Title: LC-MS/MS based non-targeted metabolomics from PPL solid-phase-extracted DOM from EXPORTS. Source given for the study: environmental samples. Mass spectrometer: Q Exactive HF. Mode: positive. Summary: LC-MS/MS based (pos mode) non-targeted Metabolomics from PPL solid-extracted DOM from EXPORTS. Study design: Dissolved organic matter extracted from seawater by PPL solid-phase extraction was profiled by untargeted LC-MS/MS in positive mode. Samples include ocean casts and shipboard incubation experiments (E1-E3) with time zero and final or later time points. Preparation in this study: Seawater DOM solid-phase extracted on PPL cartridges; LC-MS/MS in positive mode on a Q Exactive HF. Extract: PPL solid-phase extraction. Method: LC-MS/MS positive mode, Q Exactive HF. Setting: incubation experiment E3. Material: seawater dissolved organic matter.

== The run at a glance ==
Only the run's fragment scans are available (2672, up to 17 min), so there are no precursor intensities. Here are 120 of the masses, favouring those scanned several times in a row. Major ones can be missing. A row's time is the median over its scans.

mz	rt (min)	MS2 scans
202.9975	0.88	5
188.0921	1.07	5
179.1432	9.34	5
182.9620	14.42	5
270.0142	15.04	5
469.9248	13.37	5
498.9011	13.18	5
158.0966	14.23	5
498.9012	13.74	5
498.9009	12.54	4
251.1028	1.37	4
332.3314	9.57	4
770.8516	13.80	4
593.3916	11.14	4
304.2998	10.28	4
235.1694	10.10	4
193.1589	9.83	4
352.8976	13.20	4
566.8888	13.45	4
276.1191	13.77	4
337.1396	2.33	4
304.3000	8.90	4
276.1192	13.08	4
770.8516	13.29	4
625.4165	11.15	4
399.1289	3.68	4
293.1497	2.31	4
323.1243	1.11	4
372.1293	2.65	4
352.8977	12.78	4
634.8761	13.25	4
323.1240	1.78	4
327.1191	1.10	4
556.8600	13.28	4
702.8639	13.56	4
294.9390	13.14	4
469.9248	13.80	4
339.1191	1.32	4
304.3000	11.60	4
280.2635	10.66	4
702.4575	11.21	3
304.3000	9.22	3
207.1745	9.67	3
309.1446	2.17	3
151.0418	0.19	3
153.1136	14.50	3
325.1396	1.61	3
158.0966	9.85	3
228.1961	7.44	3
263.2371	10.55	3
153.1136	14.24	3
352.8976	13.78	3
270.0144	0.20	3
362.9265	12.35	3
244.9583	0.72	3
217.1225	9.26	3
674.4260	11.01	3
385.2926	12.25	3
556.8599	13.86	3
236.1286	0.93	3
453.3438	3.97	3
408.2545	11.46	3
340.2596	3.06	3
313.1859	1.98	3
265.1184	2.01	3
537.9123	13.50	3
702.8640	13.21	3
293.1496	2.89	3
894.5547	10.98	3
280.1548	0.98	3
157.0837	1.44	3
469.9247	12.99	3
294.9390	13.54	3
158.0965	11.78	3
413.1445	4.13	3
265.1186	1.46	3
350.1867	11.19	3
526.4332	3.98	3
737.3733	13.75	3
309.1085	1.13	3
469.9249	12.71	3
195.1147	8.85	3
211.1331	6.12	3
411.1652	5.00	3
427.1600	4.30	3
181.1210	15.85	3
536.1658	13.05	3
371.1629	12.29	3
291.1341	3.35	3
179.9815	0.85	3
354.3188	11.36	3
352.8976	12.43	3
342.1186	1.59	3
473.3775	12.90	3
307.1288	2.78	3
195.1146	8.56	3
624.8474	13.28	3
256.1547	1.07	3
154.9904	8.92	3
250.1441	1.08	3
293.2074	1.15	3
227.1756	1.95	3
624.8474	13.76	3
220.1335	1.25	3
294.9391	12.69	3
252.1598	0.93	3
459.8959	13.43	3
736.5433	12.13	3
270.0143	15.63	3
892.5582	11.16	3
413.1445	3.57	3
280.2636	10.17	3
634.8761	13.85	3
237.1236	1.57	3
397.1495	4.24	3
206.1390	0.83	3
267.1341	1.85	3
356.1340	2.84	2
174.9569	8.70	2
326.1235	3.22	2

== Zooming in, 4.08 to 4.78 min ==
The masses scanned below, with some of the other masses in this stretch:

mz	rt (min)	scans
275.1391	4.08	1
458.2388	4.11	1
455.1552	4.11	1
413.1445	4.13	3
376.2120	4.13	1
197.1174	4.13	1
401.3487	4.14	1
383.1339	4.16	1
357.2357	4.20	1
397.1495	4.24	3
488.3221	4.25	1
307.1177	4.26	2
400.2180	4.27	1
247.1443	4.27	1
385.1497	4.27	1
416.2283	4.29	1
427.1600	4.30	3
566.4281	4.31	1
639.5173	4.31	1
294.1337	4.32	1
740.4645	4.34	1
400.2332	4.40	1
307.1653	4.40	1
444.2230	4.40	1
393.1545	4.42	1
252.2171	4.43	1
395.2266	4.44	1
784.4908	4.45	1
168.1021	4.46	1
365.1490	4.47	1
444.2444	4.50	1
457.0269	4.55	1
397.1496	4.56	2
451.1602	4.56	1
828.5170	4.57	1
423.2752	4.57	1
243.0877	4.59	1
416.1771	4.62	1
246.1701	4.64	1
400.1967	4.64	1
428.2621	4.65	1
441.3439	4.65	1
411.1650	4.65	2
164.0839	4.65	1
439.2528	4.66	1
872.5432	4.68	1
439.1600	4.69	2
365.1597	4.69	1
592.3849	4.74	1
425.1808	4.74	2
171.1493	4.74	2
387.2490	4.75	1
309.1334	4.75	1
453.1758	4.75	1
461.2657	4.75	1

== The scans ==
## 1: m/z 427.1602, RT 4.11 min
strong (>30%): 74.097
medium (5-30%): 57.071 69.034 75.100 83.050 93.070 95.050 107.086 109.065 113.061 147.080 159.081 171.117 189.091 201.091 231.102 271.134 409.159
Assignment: Ion formula probably C20H27O10+. This ion alone may not settle the call. Some main peaks are unassigned, so the spectrum may be mixed.

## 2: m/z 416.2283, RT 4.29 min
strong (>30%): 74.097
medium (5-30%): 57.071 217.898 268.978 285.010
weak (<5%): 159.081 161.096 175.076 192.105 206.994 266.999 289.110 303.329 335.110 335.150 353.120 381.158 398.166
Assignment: Low-mass fragments fit 74.097 C4H12N+. Ranked ion formulas (unconfirmed): C20H34NO8+ 0.12. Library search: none.

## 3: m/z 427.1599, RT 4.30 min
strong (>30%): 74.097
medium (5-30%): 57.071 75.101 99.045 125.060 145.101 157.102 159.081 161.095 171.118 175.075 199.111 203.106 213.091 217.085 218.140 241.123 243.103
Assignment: Ion formula probably C20H27O10+. This ion alone may not settle the call. Some main peaks are unassigned, so the spectrum may be mixed.

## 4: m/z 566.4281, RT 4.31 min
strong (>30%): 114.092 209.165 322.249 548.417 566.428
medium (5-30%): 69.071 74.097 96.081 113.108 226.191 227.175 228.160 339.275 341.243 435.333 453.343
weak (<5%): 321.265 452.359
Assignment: Tentatively O=C1CCCCCNC(=O)CCCCCNC(=O)CCCCCNC(=O)CCCCCNC(=O)CCCCCN1 (C30H55N5O5, [M+H]+). Confidence 0.58.
Fragment ions: 69.071 C5H9+ | 74.097 C4H12N+ | 96.081 C6H10N+ | 113.108 C6H13N2+ | 114.092 C6H12NO+ | 209.165 C12H21N2O+ | 226.191 C12H24N3O+ | 227.175 C12H23N2O2+ | 228.160 C12H22NO3+ | 321.265 C17H37O5+ | 322.249 C18H32N3O2+ | 435.333 C24H43N4O3+ | 548.417 C30H54N5O4+ loss of H2O | 566.428 precursor
Ranked candidates for C30H55N5O5 [M+H]+: O=C1CCCCCNC(=O)CCCCCNC(=O)CCCCCNC(=O)CCCCCNC(=O)CCCCCN1 (58%) | not listed (42%)

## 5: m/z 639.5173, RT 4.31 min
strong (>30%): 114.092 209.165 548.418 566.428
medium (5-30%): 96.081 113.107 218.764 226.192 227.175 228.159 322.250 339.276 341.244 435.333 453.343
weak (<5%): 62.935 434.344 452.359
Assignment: Low-mass fragments fit 114.092 C6H12NO+, 113.107 C6H13N2+, 96.081 C6H10N+. No confident formula. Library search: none.

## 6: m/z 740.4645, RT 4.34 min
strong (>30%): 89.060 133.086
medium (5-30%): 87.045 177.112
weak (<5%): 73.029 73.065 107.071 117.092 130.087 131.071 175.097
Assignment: [M+NH4]+ of C32H66O17, probably HO-PEG16-OH, OCCOCCOCCOCCOCCOCCOCCOCCOCCOCCOCCOCCOCCOCCOCCOCCO. Confidence 0.84. Likely class: Organooxygen compounds.
Fragment ions: 87.045 C4H7O2+ | 89.060 C4H9O2+ | 133.086 C6H13O3+ | 177.112 C8H17O4+
Ranked candidates for C32H66O17 [M+NH4]+: HO-PEG16-OH, OCCOCCOCCOCCOCCOCCOCCOCCOCCOCCOCCOCCOCCOCCOCCOCCO (84%) | not listed (16%)

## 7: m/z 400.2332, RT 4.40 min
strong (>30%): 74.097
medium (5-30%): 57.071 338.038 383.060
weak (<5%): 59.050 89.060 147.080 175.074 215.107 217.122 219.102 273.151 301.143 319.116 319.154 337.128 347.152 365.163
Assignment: Ion formula probably C20H34NO7+. This ion alone may not settle the call. Confidence 0.81.
Fragment ions: 57.071 C4H9+ | 74.097 C4H12N+

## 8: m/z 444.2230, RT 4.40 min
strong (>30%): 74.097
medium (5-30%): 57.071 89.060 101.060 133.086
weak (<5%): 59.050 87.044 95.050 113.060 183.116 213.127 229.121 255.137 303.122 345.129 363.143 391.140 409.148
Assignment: Low-mass fragments fit 133.086 C6H13O3+, 101.060 C5H9O2+, 89.060 C4H9O2+, 74.097 C4H12N+, 57.071 C4H9+. Commonly read as 89.060 (polyethylene glycol unit), though other structures fit. No confident formula. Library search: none.

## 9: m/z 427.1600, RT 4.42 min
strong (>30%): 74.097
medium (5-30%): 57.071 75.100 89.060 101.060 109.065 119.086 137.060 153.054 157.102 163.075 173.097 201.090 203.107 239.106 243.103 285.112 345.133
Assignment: Ion formula probably C20H27O10+. This ion alone may not settle the call. Some main peaks are unassigned, so the spectrum may be mixed.

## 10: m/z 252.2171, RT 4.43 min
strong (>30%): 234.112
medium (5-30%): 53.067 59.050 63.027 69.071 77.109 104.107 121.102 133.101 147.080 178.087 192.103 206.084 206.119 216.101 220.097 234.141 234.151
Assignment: Low-mass fragments fit 104.107 C5H14NO+. No confident formula. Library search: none.

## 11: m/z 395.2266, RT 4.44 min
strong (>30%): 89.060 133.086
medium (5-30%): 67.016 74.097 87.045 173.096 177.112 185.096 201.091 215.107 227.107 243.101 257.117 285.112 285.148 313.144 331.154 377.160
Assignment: Low-mass fragments fit 133.086 C6H13O3+, 89.060 C4H9O2+, 87.045 C4H7O2+, 74.097 C4H12N+. Commonly read as 133.086 (polyethylene glycol unit), 89.060 (polyethylene glycol unit), though other structures fit. No confident formula. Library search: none.

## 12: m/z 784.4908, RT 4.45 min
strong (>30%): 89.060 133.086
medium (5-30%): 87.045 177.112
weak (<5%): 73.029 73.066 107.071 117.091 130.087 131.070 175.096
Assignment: [M+NH4]+ of C34H70O18, probably HO-PEG17-OH, OCCOCCOCCOCCOCCOCCOCCOCCOCCOCCOCCOCCOCCOCCOCCOCCOCCO. Confidence 0.87. Likely class: Organooxygen compounds.
Fragment ions: 87.045 C4H7O2+ | 89.060 C4H9O2+ | 133.086 C6H13O3+ | 177.112 C8H17O4+
Ranked candidates for C34H70O18 [M+NH4]+: HO-PEG17-OH, OCCOCCOCCOCCOCCOCCOCCOCCOCCOCCOCCOCCOCCOCCOCCOCCOCCO (87%) | not listed (13%)

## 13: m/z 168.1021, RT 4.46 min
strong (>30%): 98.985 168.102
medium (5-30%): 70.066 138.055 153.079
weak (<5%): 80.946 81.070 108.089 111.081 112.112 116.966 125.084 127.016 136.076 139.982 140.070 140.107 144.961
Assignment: Ion formula C9H14NO2+; adduct and structure open. Confidence 0.99.
Fragment ions: 70.066 C4H8N+ loss of C5H6O2 | 111.081 C7H11O+ loss of C2H3NO | 138.055 C7H8NO2+ loss of C2H6 | 153.079 C8H11NO2+• | 168.102 precursor

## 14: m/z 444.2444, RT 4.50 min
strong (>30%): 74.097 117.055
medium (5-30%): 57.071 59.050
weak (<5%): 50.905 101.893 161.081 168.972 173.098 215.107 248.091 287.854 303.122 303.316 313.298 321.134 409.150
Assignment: Ranked ion formulas (unconfirmed): C18H38NO11+ 0.85. Under C18H38NO11+: peaks explained: 161.081 C7H13O4+, 117.055 C5H9O3+, 59.050 C3H7O+, 57.071 C4H9+. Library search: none.

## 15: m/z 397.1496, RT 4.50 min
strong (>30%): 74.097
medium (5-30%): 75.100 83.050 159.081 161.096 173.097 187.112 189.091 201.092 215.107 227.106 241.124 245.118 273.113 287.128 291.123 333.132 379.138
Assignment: C19H25O9+; most likely C19H24O9 as [M+H]+. No structure assigned. Confidence 0.96.
Fragment ions: 83.050 C5H7O+ | 159.081 C11H11O+ | 161.096 C11H13O+ | 173.097 C12H13O+ | 187.112 C13H15O+ | 189.091 C12H13O2+ | 201.092 C13H13O2+ | 215.107 C14H15O2+ | 241.124 C16H17O2+ | 245.118 C15H17O3+ | 273.113 C16H17O4+ | 287.128 C17H19O4+ | 291.123 C16H19O5+

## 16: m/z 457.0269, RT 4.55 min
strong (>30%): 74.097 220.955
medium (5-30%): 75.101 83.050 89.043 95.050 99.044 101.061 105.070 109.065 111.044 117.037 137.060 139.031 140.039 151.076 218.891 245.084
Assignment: Low-mass fragments fit 111.044 C6H7O2+, 109.065 C7H9O+, 105.070 C8H9+, 101.061 C5H9O2+, 99.044 C5H7O2+, 95.050 C6H7O+, 83.050 C5H7O+, 74.097 C4H12N+. No confident formula. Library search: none.

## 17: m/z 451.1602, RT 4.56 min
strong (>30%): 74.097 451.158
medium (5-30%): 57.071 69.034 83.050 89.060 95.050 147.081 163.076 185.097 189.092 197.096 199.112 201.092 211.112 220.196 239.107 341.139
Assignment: Ion formula probably C22H27O10+. Confidence 0.59.
Fragment ions: 57.071 C4H9+ | 69.034 C4H5O+ | 83.050 C5H7O+ | 89.060 C4H9O2+ | 95.050 C6H7O+ | 147.081 C10H11O+ | 163.076 C10H11O2+ | 185.097 C13H13O+ | 189.092 C12H13O2+ | 197.096 C14H13O+ | 199.112 C14H15O+ | 201.092 C13H13O2+ | 211.112 C15H15O+ | 239.107 C16H15O2+ | 341.139 C20H21O5+ | 451.158 precursor

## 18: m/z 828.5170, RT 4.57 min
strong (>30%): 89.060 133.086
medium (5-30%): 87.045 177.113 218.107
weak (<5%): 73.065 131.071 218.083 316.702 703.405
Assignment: Tentatively OCCOCCOCCOCCOCCOCCOCCOCCOCCOCCOCCOCCOCCOCCOCCOCCOCCOCCO (C36H74O19, [M+NH4]+). Confidence 0.70. Likely class: Organooxygen compounds.
Fragment ions: 87.045 C4H7O2+ | 89.060 C4H9O2+ | 131.071 C6H11O3+ | 133.086 C6H13O3+ | 177.113 C8H17O4+
Ranked candidates for C36H74O19 [M+NH4]+: OCCOCCOCCOCCOCCOCCOCCOCCOCCOCCOCCOCCOCCOCCOCCOCCOCCOCCO (70%) | not listed (30%)

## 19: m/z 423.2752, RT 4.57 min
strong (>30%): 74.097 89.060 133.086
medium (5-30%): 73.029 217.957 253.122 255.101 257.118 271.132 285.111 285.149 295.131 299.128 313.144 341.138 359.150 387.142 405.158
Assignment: Low-mass fragments fit 133.086 C6H13O3+, 89.060 C4H9O2+, 74.097 C4H12N+, 73.029 C3H5O2+. Commonly read as 133.086 (polyethylene glycol unit), 89.060 (polyethylene glycol unit), though other structures fit. No confident formula. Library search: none.

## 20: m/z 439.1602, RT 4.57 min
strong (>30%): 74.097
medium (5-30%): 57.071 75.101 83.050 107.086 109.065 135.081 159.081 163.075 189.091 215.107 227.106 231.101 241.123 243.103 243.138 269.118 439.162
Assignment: Ion formula probably C21H27O10+. Confidence 0.60.
Fragment ions: 57.071 C4H9+ | 83.050 C5H7O+ | 107.086 C8H11+ | 109.065 C7H9O+ | 135.081 C9H11O+ | 159.081 C11H11O+ | 163.075 C10H11O2+ | 189.091 C12H13O2+ | 215.107 C14H15O2+ | 241.123 C16H17O2+ | 243.103 C15H15O3+ | 243.138 C16H19O2+ | 269.118 C17H17O3+ | 439.162 precursor
Ranked candidates for C21H26O10 [M+H]+: CC(=O)OCC12C(C=C(C)C(=O)C1O)OC1C(OC(C)=O)C(OC(C)=O)C2(C)C12CO2 (11%) | not listed (89%)

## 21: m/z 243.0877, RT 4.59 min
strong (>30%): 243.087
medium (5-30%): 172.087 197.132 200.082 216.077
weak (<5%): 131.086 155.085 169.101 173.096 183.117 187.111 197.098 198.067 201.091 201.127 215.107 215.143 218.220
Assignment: Tentatively lumichrome, Cc1cc2nc3[nH]c(=O)[nH]c(=O)c3nc2cc1C (C12H10N4O2, [M+H]+). Confidence 0.65. Likely class: Pteridines and derivatives.
Fragment ions: 131.086 C10H11+ | 172.087 C10H10N3+ loss of C2HNO2 | 173.096 C10H11N3+• | 198.067 C11H8N3O+ loss of CH3NO | 200.082 C11H10N3O+ loss of HNCO | 201.091 C11H11N3O+• | 216.077 C11H10N3O2+ loss of HCN | 243.087 precursor
Ranked candidates for C12H10N4O2 [M+H]+: lumichrome, Cc1cc2nc3[nH]c(=O)[nH]c(=O)c3nc2cc1C (65%) | 8,9-dimethyl-1H-pyrimido[5,4-c]cinnoline-2,4-dione, Cc1cc2nnc3c(=O)[nH]c(=O)[nH]c3c2cc1C (7%) | not listed (28%)

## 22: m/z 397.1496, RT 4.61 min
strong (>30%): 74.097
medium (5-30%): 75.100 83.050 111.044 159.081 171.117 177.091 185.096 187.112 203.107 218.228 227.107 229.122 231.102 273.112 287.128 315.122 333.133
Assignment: C19H25O9+; most likely C19H24O9 as [M+H]+. No structure assigned. Confidence 0.88.
Fragment ions: 83.050 C5H7O+ | 111.044 C6H7O2+ | 159.081 C11H11O+ | 171.117 C13H15+ | 177.091 C11H13O2+ | 187.112 C13H15O+ | 203.107 C13H15O2+ | 227.107 C15H15O2+ | 231.102 C14H15O3+ | 287.128 C17H19O4+

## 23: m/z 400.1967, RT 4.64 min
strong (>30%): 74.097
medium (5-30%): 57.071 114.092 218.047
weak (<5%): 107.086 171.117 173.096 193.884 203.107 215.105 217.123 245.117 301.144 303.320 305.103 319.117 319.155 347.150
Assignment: Ion formula probably C19H30NO8+. Confidence 0.85.
Fragment ions: 57.071 C4H9+

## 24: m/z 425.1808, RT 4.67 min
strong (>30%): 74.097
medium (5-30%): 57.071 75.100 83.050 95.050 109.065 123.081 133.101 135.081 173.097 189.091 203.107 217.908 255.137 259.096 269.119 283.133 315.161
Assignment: Ion formula probably C21H29O9+. Confidence 0.82.
Fragment ions: 57.071 C4H9+ | 83.050 C5H7O+ | 95.050 C6H7O+ | 109.065 C7H9O+ | 123.081 C8H11O+ | 133.101 C10H13+ | 135.081 C9H11O+ | 173.097 C12H13O+ | 189.091 C12H13O2+ | 203.107 C13H15O2+ | 283.133 C18H19O3+ | 315.161 C19H23O4+

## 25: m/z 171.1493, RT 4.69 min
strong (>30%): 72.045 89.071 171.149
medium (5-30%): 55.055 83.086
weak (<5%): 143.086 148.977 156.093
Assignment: C9H19N2O+; most likely C9H18N2O as [M+H]+. No structure assigned. Confidence 0.91.
Fragment ions: 55.055 C4H7+ | 72.045 C3H6NO+ loss of C6H13N | 83.086 C6H11+ loss of C3H8N2O | 89.071 C3H9N2O+ loss of C6H10 | 171.149 precursor
Ranked candidates for C9H18N2O [M+H]+: 3-Cyclohexyl-1,1-dimethylurea, CN(C)C(=O)NC1CCCCC1 (14%) | not listed (86%)

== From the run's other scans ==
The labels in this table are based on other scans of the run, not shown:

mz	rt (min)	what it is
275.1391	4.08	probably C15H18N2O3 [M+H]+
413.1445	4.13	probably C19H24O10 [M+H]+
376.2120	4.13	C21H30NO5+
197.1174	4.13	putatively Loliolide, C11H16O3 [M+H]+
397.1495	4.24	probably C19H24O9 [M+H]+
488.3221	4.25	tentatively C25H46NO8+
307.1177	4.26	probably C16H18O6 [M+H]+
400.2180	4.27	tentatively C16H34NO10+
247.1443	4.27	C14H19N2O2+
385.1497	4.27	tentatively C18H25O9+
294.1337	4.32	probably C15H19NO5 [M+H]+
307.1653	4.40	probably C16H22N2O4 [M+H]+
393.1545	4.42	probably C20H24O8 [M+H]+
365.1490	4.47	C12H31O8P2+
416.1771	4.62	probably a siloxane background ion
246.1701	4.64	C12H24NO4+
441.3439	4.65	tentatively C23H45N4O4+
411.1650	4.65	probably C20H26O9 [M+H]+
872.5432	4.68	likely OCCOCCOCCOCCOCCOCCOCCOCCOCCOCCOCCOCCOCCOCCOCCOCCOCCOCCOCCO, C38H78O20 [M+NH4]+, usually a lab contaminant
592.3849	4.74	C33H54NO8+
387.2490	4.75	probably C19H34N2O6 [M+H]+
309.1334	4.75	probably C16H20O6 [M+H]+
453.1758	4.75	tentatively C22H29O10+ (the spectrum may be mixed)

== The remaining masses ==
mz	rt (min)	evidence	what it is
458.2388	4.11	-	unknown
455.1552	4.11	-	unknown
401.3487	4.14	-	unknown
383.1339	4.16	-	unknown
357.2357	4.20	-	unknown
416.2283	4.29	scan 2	unknown
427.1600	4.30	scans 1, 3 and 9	tentatively C20H27O10+ (the spectrum may be mixed)
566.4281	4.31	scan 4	tentatively O=C1CCCCCNC(=O)CCCCCNC(=O)CCCCCNC(=O)CCCCCNC(=O)CCCCCN1, C30H55N5O5 [M+H]+, usually a lab contaminant
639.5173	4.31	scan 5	unknown
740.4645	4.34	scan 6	likely HO-PEG16-OH, C32H66O17 [M+NH4]+, usually a lab contaminant
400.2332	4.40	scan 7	tentatively C20H34NO7+
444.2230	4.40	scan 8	unknown
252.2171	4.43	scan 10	unknown
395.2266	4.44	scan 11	unknown
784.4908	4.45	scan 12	likely HO-PEG17-OH, C34H70O18 [M+NH4]+, usually a lab contaminant
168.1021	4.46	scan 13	C9H14NO2+
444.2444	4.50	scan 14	unknown
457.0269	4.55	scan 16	unknown
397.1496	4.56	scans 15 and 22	probably C19H24O9 [M+H]+
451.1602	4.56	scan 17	tentatively C22H27O10+
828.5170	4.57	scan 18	tentatively OCCOCCOCCOCCOCCOCCOCCOCCOCCOCCOCCOCCOCCOCCOCCOCCOCCOCCO, C36H74O19 [M+NH4]+, usually a lab contaminant
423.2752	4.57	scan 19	unknown
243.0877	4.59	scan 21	tentatively lumichrome, C12H10N4O2 [M+H]+
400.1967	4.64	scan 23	tentatively C19H30NO8+
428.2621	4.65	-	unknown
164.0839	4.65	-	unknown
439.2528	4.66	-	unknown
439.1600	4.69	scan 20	tentatively C21H27O10+
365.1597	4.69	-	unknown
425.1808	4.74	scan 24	tentatively C21H29O9+
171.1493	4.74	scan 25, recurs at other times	probably C9H18N2O [M+H]+ (perhaps background, or a peak's tail)
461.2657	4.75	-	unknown